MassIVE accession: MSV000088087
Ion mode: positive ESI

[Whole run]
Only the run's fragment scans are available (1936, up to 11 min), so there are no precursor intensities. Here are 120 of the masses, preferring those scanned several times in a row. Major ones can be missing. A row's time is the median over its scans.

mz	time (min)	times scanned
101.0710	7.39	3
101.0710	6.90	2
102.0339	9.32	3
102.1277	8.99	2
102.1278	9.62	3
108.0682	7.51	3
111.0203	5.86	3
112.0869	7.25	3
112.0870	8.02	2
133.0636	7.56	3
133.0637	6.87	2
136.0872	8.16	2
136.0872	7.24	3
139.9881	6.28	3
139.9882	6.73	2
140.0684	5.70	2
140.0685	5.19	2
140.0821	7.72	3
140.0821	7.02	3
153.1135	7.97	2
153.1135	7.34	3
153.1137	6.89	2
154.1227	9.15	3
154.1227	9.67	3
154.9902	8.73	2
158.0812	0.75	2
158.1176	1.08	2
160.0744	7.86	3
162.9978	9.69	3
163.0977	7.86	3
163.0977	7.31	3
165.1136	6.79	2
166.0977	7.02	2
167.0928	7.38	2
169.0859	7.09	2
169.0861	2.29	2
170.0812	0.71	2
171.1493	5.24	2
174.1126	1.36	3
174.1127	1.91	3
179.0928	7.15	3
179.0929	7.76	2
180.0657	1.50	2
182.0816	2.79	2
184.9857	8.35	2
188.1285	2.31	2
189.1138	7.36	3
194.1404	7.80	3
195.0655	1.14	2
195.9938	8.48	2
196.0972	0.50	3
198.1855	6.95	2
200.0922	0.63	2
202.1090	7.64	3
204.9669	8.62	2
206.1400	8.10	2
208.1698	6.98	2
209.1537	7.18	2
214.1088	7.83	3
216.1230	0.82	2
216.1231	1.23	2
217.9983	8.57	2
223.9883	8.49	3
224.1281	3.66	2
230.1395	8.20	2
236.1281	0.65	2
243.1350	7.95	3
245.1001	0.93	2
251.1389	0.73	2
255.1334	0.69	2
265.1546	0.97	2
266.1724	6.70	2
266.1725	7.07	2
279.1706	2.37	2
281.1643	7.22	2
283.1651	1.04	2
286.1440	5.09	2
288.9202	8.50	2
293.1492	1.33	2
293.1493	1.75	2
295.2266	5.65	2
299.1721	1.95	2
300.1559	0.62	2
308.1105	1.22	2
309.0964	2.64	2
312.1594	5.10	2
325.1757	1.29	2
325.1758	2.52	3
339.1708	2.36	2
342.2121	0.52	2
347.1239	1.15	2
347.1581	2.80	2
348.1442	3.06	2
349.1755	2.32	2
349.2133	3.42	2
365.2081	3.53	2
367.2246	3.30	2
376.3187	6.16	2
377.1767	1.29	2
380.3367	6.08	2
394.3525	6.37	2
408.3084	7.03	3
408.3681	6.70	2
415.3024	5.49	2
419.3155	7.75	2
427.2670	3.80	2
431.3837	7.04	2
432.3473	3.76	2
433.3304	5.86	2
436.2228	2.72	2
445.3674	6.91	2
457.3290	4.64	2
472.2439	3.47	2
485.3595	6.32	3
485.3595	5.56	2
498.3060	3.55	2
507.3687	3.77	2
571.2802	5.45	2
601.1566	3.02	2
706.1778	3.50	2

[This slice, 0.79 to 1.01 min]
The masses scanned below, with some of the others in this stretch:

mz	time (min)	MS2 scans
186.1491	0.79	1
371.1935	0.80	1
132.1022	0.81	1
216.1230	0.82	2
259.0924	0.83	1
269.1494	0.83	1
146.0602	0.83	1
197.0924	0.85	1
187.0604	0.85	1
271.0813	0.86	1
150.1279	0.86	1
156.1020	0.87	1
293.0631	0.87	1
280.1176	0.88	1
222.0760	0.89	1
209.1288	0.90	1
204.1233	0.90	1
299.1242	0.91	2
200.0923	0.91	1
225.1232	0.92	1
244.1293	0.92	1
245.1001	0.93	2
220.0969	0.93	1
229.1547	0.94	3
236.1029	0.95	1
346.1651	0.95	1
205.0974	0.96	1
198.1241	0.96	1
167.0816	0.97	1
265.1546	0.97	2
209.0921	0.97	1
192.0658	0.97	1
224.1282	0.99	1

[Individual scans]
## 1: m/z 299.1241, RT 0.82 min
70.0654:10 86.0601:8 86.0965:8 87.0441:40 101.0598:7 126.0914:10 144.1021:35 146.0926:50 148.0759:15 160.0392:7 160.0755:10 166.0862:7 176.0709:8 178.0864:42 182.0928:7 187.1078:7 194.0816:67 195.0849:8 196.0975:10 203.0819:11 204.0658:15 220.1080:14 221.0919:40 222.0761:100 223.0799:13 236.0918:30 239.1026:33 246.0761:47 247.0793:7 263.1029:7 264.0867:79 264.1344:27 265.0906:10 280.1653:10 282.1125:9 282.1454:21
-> Ion formula probably C13H19N2O6+. Estimated probability 0.77.
Peak formulas, by exact mass: 70.0654 = C4H8N+ | 86.0601 = C4H8NO+ | 86.0965 = C5H12N+ | 87.0441 = C4H7O2+ | 101.0598 = C5H9O2+ loss of C8H10N2O4 | 126.0914 = C7H12NO+ loss of C6H7NO5 | 144.1021 = C7H14NO2+ loss of C6H5NO4 | 148.0759 = C9H10NO+ loss of C4H9NO5 | 160.0392 = C9H6NO2+ | 160.0755 = C10H10NO+ loss of C3H9NO5 | 166.0862 = C9H12NO2+ loss of C4H7NO4 | 176.0709 = C10H10NO2+ loss of C3H9NO4 | 178.0864 = C10H12NO2+ loss of C3H7NO4 | 187.1078 = C8H15N2O3+ loss of C5H4O3 | 194.0816 = C10H12NO3+ loss of C3H7NO3 | 196.0975 = C10H14NO3+ loss of C3H5NO3 | 203.0819 = C11H11N2O2+ | 204.0658 = C11H10NO3+ | 221.0919 = C11H13N2O3+ loss of C2H6O3 | 222.0761 = C11H12NO4+ loss of C2H7NO2 | 236.0918 = C12H14NO4+ loss of CH5NO2 | 239.1026 = C11H15N2O4+ loss of C2H4O2 | 246.0761 = C13H12NO4+ loss of 2 H2O + NH3 | 263.1029 = C13H15N2O4+ loss of 2 H2O | 264.0867 = C13H14NO5+ loss of H2O + NH3

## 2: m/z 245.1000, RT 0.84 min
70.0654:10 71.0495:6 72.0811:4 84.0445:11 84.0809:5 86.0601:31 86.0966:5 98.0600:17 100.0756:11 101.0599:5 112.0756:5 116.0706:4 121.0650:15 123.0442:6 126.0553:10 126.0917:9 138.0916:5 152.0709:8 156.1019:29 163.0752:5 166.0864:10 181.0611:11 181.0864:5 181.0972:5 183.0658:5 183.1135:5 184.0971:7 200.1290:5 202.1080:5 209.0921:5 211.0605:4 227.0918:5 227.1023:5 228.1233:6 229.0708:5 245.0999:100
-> Ion formula probably C14H14NO3+. The selected precursor is its M+1 isotope peak.

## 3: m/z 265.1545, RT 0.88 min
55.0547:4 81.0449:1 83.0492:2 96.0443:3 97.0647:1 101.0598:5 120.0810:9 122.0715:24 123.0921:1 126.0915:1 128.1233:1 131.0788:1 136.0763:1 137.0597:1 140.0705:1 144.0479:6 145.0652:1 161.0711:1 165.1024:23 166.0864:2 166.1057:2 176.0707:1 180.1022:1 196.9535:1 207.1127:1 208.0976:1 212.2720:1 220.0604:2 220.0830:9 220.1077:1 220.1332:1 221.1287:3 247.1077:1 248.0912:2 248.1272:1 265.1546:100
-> Ion formula probably C14H21N2O3+. Estimated probability 0.86.
Peak formulas, by exact mass: 55.0547 = C4H7+ | 81.0449 = C4H5N2+ loss of C10H16O3 | 83.0492 = C5H7O+ loss of C9H14N2O2 | 96.0443 = C5H6NO+ loss of C9H15NO2 | 101.0598 = C5H9O2+ loss of C9H12N2O | 120.0810 = C8H10N+ loss of C6H11NO3 | 123.0921 = C7H11N2+ loss of C7H10O3 | 126.0915 = C7H12NO+ loss of C7H9NO2 | 136.0763 = C8H10NO+ loss of C6H11NO2 | 137.0597 = C8H9O2+ loss of C6H12N2O | 140.0705 = C7H10NO2+ loss of C7H11NO | 161.0711 = C9H9N2O+ loss of C5H12O2 | 165.1024 = C9H13N2O+ loss of C5H8O2 | 166.0864 = C9H12NO2+ loss of C5H9NO | 180.1022 = C10H14NO2+ loss of C4H7NO | 207.1127 = C11H15N2O2+ loss of C3H6O | 220.1332 = C13H18NO2+ loss of CH3NO | 221.1287 = C12H17N2O2+ loss of C2H4O | 265.1546 = precursor

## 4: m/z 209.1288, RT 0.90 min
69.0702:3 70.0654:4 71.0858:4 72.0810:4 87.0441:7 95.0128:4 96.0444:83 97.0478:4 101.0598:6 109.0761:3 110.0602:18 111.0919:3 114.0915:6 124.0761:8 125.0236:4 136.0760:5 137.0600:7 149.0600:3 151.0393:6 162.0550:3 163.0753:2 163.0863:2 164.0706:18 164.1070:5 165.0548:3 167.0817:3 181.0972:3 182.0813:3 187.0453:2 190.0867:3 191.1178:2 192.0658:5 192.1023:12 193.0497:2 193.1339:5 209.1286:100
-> The ion is C11H17N2O2+. Estimated probability 0.98.
Peak formulas, by exact mass: 70.0654 = C4H8N+ loss of C7H9NO2 | 71.0858 = C5H11+ loss of C6H6N2O2 | 72.0810 = C4H10N+ loss of C7H7NO2 | 87.0441 = C4H7O2+ loss of C7H10N2 | 95.0128 = C5H3O2+ loss of C6H14N2 | 96.0444 = C5H6NO+ loss of C6H11NO | 101.0598 = C5H9O2+ loss of C6H8N2 | 110.0602 = C6H8NO+ loss of C5H9NO | 114.0915 = C6H12NO+ loss of C5H5NO | 124.0761 = C7H10NO+ loss of C4H7NO | 136.0760 = C8H10NO+ loss of C3H7NO | 137.0600 = C8H9O2+ loss of C3H8N2 | 164.0706 = C9H10NO2+ loss of C2H7N | 164.1070 = C10H14NO+ loss of CH3NO | 192.1023 = C11H14NO2+ loss of NH3 | 209.1286 = precursor

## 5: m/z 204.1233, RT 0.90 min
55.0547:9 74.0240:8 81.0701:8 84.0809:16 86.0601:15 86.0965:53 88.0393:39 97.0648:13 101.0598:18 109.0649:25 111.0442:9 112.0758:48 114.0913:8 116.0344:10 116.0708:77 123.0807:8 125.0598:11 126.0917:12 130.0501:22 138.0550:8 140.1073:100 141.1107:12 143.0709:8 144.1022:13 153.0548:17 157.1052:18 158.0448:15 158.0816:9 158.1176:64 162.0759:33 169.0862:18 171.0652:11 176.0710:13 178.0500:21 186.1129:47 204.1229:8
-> The ion is C9H18NO4+. Estimated probability 1.00. Class: Carboxylic acids and derivatives.
Peak formulas, by exact mass: 55.0547 = C4H7+ loss of C5H11NO4 | 74.0240 = C2H4NO2+ loss of C7H14O2 | 81.0701 = C6H9+ loss of C3H9NO4 | 84.0809 = C5H10N+ loss of C4H8O4 | 86.0601 = C4H8NO+ loss of C5H10O3 | 86.0965 = C5H12N+ loss of C4H6O4 | 88.0393 = C3H6NO2+ loss of C6H12O2 | 97.0648 = C6H9O+ loss of C3H9NO3 | 101.0598 = C5H9O2+ loss of C4H9NO2 | 109.0649 = C7H9O+ | 111.0442 = C6H7O2+ | 112.0758 = C6H10NO+ loss of C3H8O3 | 114.0913 = C6H12NO+ loss of C3H6O3 | 116.0344 = C4H6NO3+ loss of C5H12O | 116.0708 = C5H10NO2+ loss of C4H8O2 | 123.0807 = C8H11O+ | 125.0598 = C7H9O2+ | 126.0917 = C7H12NO+ loss of C2H6O3 | 130.0501 = C5H8NO3+ loss of C4H10O | 138.0550 = C7H8NO2+ | 140.1073 = C8H14NO+ loss of CH2O2 + H2O | 143.0709 = C7H11O3+ loss of C2H7NO | 144.1022 = C7H14NO2+ loss of C2H4O2 | 158.0816 = C7H12NO3+ loss of C2H6O | 158.1176 = C8H16NO2+ loss of CH2O2 | 162.0759 = C6H12NO4+ loss of C3H6 | 169.0862 = C9H13O3+ loss of H2O + NH3 | 186.1129 = C9H16NO3+ loss of H2O | 204.1229 = precursor

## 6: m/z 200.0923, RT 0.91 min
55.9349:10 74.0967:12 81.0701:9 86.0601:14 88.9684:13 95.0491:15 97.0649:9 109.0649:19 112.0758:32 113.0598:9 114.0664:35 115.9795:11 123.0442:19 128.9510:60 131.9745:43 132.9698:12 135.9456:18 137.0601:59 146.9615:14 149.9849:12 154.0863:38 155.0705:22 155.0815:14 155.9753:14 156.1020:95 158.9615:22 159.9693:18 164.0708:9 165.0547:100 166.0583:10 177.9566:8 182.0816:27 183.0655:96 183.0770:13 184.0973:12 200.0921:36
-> The ion is C9H14NO4+. Estimated probability 0.95.
Peak formulas, by exact mass: 81.0701 = C6H9+ loss of C3H5NO4 | 86.0601 = C4H8NO+ loss of C5H6O3 | 95.0491 = C6H7O+ loss of C3H7NO3 | 97.0649 = C6H9O+ loss of C3H5NO3 | 109.0649 = C7H9O+ loss of C2H5NO3 | 112.0758 = C6H10NO+ loss of C3H4O3 | 113.0598 = C6H9O2+ loss of C3H5NO2 | 123.0442 = C7H7O2+ loss of C2H7NO2 | 137.0601 = C8H9O2+ loss of CH5NO2 | 154.0863 = C8H12NO2+ loss of CH2O2 | 155.0705 = C8H11O3+ loss of CH3NO | 156.1020 = C8H14NO2+ loss of CO2 | 164.0708 = C9H10NO2+ loss of 2 H2O | 165.0547 = C9H9O3+ loss of H2O + NH3 | 182.0816 = C9H12NO3+ loss of H2O | 183.0655 = C9H11O4+ loss of NH3 | 200.0921 = precursor

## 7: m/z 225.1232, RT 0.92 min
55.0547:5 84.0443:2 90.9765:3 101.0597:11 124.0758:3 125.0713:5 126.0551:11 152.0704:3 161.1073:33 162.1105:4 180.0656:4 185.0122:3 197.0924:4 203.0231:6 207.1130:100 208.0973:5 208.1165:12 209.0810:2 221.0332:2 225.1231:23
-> C11H17N2O3+; most likely C11H16N2O3 as [M+H]+. No structure assigned. Estimated probability 0.92.
Peak formulas, by exact mass: 55.0547 = C4H7+ loss of C7H10N2O3 | 101.0597 = C5H9O2+ loss of C6H8N2O | 125.0713 = C6H9N2O+ loss of C5H8O2 | 126.0551 = C6H8NO2+ loss of C5H9NO | 161.1073 = C10H13N2+ loss of CH2O2 + H2O | 197.0924 = C9H13N2O3+ loss of C2H4 | 207.1130 = C11H15N2O2+ loss of H2O | 208.0973 = C11H14NO3+ loss of NH3 | 225.1231 = precursor

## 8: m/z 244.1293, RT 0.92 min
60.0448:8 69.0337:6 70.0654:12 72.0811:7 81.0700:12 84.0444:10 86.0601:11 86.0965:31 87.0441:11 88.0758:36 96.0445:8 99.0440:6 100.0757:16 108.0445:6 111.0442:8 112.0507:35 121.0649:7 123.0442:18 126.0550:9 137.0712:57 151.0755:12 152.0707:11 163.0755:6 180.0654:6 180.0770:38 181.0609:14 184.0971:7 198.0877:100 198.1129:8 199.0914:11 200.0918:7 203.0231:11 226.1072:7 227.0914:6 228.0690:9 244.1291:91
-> Ion formula probably C10H18N3O4+. Estimated probability 0.63.
Peak formulas, by exact mass: 60.0448 = C2H6NO+ loss of C8H12N2O3 | 69.0337 = C4H5O+ loss of C6H13N3O3 | 70.0654 = C4H8N+ loss of C6H10N2O4 | 72.0811 = C4H10N+ loss of C6H8N2O4 | 81.0700 = C6H9+ loss of C4H9N3O4 | 84.0444 = C4H6NO+ loss of C6H12N2O3 | 86.0601 = C4H8NO+ loss of C6H10N2O3 | 86.0965 = C5H12N+ loss of C5H6N2O4 | 87.0441 = C4H7O2+ loss of C6H11N3O2 | 88.0758 = C4H10NO+ loss of C6H8N2O3 | 96.0445 = C5H6NO+ loss of C5H12N2O3 | 99.0440 = C5H7O2+ loss of C5H11N3O2 | 100.0757 = C5H10NO+ loss of C5H8N2O3 | 108.0445 = C6H6NO+ loss of C4H12N2O3 | 111.0442 = C6H7O2+ loss of C4H11N3O2 | 112.0507 = C4H6N3O+ loss of C6H12O3 | 121.0649 = C8H9O+ loss of C2H9N3O3 | 123.0442 = C7H7O2+ loss of C3H11N3O2 | 126.0550 = C6H8NO2+ loss of C4H10N2O2 | 137.0712 = C7H9N2O+ loss of C3H9NO3 | 151.0755 = C9H11O2+ loss of CH7N3O2 | 152.0707 = C8H10NO2+ loss of C2H8N2O2 | 180.0654 = C9H10NO3+ | 180.0770 = C8H10N3O2+ | 181.0609 = C8H9N2O3+ | 184.0971 = C9H14NO3+ loss of CH4N2O | 198.0877 = C8H12N3O3+ loss of C2H6O | 244.1291 = precursor

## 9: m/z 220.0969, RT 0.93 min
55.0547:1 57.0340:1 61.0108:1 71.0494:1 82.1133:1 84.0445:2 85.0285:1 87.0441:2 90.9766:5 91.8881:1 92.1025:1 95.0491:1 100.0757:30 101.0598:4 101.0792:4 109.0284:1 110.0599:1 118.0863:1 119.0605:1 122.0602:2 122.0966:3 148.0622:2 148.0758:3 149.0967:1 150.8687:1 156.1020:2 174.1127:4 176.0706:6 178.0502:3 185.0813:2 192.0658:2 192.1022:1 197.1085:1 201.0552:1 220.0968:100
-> Ion formula probably C12H14NO3+. Estimated probability 0.78.
Peak formulas, by exact mass: 84.0445 = C4H6NO+ loss of C8H8O2 | 87.0441 = C4H7O2+ loss of C8H7NO | 95.0491 = C6H7O+ loss of C6H7NO2 | 100.0757 = C5H10NO+ loss of C7H4O2 | 101.0598 = C5H9O2+ loss of C7H5NO | 109.0284 = C6H5O2+ loss of C6H9NO | 122.0602 = C7H8NO+ loss of C5H6O2 | 122.0966 = C8H12N+ loss of C4H2O3 | 148.0758 = C9H10NO+ loss of C3H4O2 | 176.0706 = C10H10NO2+ loss of C2H4O | 178.0502 = C9H8NO3+ loss of C3H6 | 192.0658 = C10H10NO3+ loss of C2H4 | 220.0968 = precursor

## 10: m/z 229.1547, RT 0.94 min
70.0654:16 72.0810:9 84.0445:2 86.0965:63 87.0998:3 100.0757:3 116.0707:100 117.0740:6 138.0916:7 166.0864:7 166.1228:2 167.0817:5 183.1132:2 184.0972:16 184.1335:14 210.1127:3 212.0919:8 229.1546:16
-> The ion is C11H21N2O3+. Estimated probability 1.00.
Peak formulas, by exact mass: 70.0654 = C4H8N+ loss of C7H13NO3 | 72.0810 = C4H10N+ loss of C7H11NO3 | 86.0965 = C5H12N+ loss of C6H9NO3 | 116.0707 = C5H10NO2+ loss of C6H11NO | 138.0916 = C8H12NO+ loss of C3H9NO2 | 166.0864 = C9H12NO2+ | 167.0817 = C8H11N2O2+ | 184.0972 = C9H14NO3+ loss of C2H7N | 184.1335 = C10H18NO2+ loss of CH3NO | 229.1546 = precursor

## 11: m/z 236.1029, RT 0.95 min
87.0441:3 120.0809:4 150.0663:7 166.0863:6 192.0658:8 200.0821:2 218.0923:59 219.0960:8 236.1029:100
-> C11H14N3O3+; most likely C11H13N3O3 as [M+H]+. No structure assigned. Estimated probability 0.98. Class: Carboxylic acids and derivatives.
Structure candidates for C11H13N3O3 [M+H]+, most likely first: 49% 4-[(2-oxo-1,3-dihydrobenzimidazol-5-yl)amino]butanoic acid, O=C(O)CCCNc1ccc2[nH]c(=O)[nH]c2c1 | 51% other
Peak formulas, by exact mass: 87.0441 = C4H7O2+ loss of C7H7N3O | 120.0809 = C8H10N+ loss of C3H4N2O3 | 150.0663 = C7H8N3O+ loss of C4H6O2 | 166.0863 = C9H12NO2+ loss of C2H2N2O | 192.0658 = C10H10NO3+ loss of CH4N2 | 218.0923 = C11H12N3O2+ loss of H2O | 236.1029 = precursor

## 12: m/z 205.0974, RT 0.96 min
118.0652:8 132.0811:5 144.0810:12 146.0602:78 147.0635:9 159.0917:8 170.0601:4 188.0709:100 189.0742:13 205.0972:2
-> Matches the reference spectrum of Tryptophan. Formula C11H12N2O2, ion [M+H]+, structure [nH]1cc(CC(N)C(=O)O)c2ccccc12. Could also be O=C(O)CNCc1c[nH]c2ccccc12.
Peak formulas, by exact mass: 118.0652 = C8H8N+ loss of C3H5NO2 | 132.0811 = C9H10N+ loss of C2H3NO2 | 144.0810 = C10H10N+ loss of CH3NO2 | 146.0602 = C9H8NO+ loss of C2H5NO | 159.0917 = C10H11N2+ loss of CH2O2 | 170.0601 = C11H8NO+ loss of H2O + NH3 | 188.0709 = C11H10NO2+ loss of NH3 | 205.0972 = precursor

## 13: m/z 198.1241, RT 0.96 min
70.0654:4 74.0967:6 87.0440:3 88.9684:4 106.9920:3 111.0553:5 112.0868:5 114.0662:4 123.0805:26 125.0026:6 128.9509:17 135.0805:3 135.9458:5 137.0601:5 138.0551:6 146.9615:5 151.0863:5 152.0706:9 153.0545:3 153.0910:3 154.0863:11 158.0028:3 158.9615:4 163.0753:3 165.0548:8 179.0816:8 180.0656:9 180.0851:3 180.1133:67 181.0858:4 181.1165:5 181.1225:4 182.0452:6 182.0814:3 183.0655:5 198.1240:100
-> Precursor loses H2O to 180.1133. Tentative formulas, best first: C9H16N3O2+, score 0.74. If right, neutral C9H15N3O2, [M+H]+. If C9H16N3O2+: fragments: 180.1133 C9H14N3O+, 154.0863 C8H12NO2+, 152.0706 C8H10NO2+, 151.0863 C8H11N2O+, 138.0551 C7H8NO2+, 137.0601 C8H9O2+, 123.0805 C8H11O+, 114.0662 C4H8N3O+, 112.0868 C5H10N3+, 111.0553 C5H7N2O+, 87.0440 C4H7O2+, 74.0967 C4H12N+, 70.0654 C4H8N+. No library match.

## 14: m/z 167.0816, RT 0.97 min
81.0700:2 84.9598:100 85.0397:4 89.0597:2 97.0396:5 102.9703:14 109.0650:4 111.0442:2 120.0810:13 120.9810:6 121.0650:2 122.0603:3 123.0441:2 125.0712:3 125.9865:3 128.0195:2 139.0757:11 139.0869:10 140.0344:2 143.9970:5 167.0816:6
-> Ion formula probably C8H11N2O2+. This ion alone may not settle the call. Some main peaks are unassigned, so the spectrum may be mixed.

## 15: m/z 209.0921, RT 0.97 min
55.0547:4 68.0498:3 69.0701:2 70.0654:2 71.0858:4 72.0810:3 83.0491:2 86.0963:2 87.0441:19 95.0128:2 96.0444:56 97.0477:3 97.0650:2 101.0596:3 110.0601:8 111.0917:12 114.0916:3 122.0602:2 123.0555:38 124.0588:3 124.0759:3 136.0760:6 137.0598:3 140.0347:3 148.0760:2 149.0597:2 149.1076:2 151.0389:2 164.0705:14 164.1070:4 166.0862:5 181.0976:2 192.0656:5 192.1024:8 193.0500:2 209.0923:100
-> The ion is C10H13N2O3+. Estimated probability 0.99.
Peak formulas, by exact mass: 55.0547 = C4H7+ loss of C6H6N2O3 | 68.0498 = C4H6N+ loss of C6H7NO3 | 69.0701 = C5H9+ loss of C5H4N2O3 | 70.0654 = C4H8N+ loss of C6H5NO3 | 72.0810 = C4H10N+ loss of C6H3NO3 | 83.0491 = C5H7O+ loss of C5H6N2O2 | 87.0441 = C4H7O2+ loss of C6H6N2O | 95.0128 = C5H3O2+ loss of C5H10N2O | 96.0444 = C5H6NO+ loss of C5H7NO2 | 101.0596 = C5H9O2+ loss of C5H4N2O | 110.0601 = C6H8NO+ loss of C4H5NO2 | 111.0917 = C6H11N2+ loss of C4H2O3 | 122.0602 = C7H8NO+ loss of C3H5NO2 | 123.0555 = C6H7N2O+ loss of C4H6O2 | 124.0759 = C7H10NO+ loss of C3H3NO2 | 136.0760 = C8H10NO+ loss of C2H3NO2 | 137.0598 = C8H9O2+ loss of C2H4N2O | 140.0347 = C6H6NO3+ loss of C4H7N | 149.0597 = C9H9O2+ loss of CH4N2O | 151.0389 = C8H7O3+ loss of C2H6N2 | 164.0705 = C9H10NO2+ loss of CH3NO | 166.0862 = C9H12NO2+ loss of HNCO | 192.0656 = C10H10NO3+ loss of NH3 | 209.0923 = precursor

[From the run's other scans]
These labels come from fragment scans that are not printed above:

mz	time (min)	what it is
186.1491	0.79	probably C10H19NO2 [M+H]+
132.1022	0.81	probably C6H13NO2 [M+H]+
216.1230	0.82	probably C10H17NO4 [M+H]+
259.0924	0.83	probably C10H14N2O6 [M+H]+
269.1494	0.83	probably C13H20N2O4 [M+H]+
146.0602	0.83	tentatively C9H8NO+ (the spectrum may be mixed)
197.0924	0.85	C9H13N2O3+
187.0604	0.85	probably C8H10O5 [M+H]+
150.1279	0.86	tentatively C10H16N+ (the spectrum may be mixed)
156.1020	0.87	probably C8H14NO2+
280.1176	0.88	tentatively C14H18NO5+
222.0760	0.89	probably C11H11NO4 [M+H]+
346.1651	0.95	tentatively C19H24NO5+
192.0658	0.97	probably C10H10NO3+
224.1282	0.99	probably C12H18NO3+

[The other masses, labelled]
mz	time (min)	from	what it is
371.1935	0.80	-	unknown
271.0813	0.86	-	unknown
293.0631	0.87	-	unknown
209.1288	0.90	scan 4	C11H17N2O2+
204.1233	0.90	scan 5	C9H18NO4+
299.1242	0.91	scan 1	tentatively C13H19N2O6+
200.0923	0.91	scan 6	C9H14NO4+
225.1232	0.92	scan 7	probably C11H16N2O3 [M+H]+
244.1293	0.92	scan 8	tentatively C10H18N3O4+
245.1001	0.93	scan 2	perhaps an isotope peak of C14H14NO3+
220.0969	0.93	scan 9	tentatively C12H14NO3+
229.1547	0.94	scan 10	C11H21N2O3+
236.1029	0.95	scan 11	probably C11H13N3O3 [M+H]+
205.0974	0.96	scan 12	putatively Tryptophan or an isomer, C11H12N2O2 [M+H]+
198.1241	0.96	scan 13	unknown
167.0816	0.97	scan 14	tentatively C8H11N2O2+ (the spectrum may be mixed)
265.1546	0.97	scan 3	tentatively C14H21N2O3+
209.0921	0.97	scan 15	C10H13N2O3+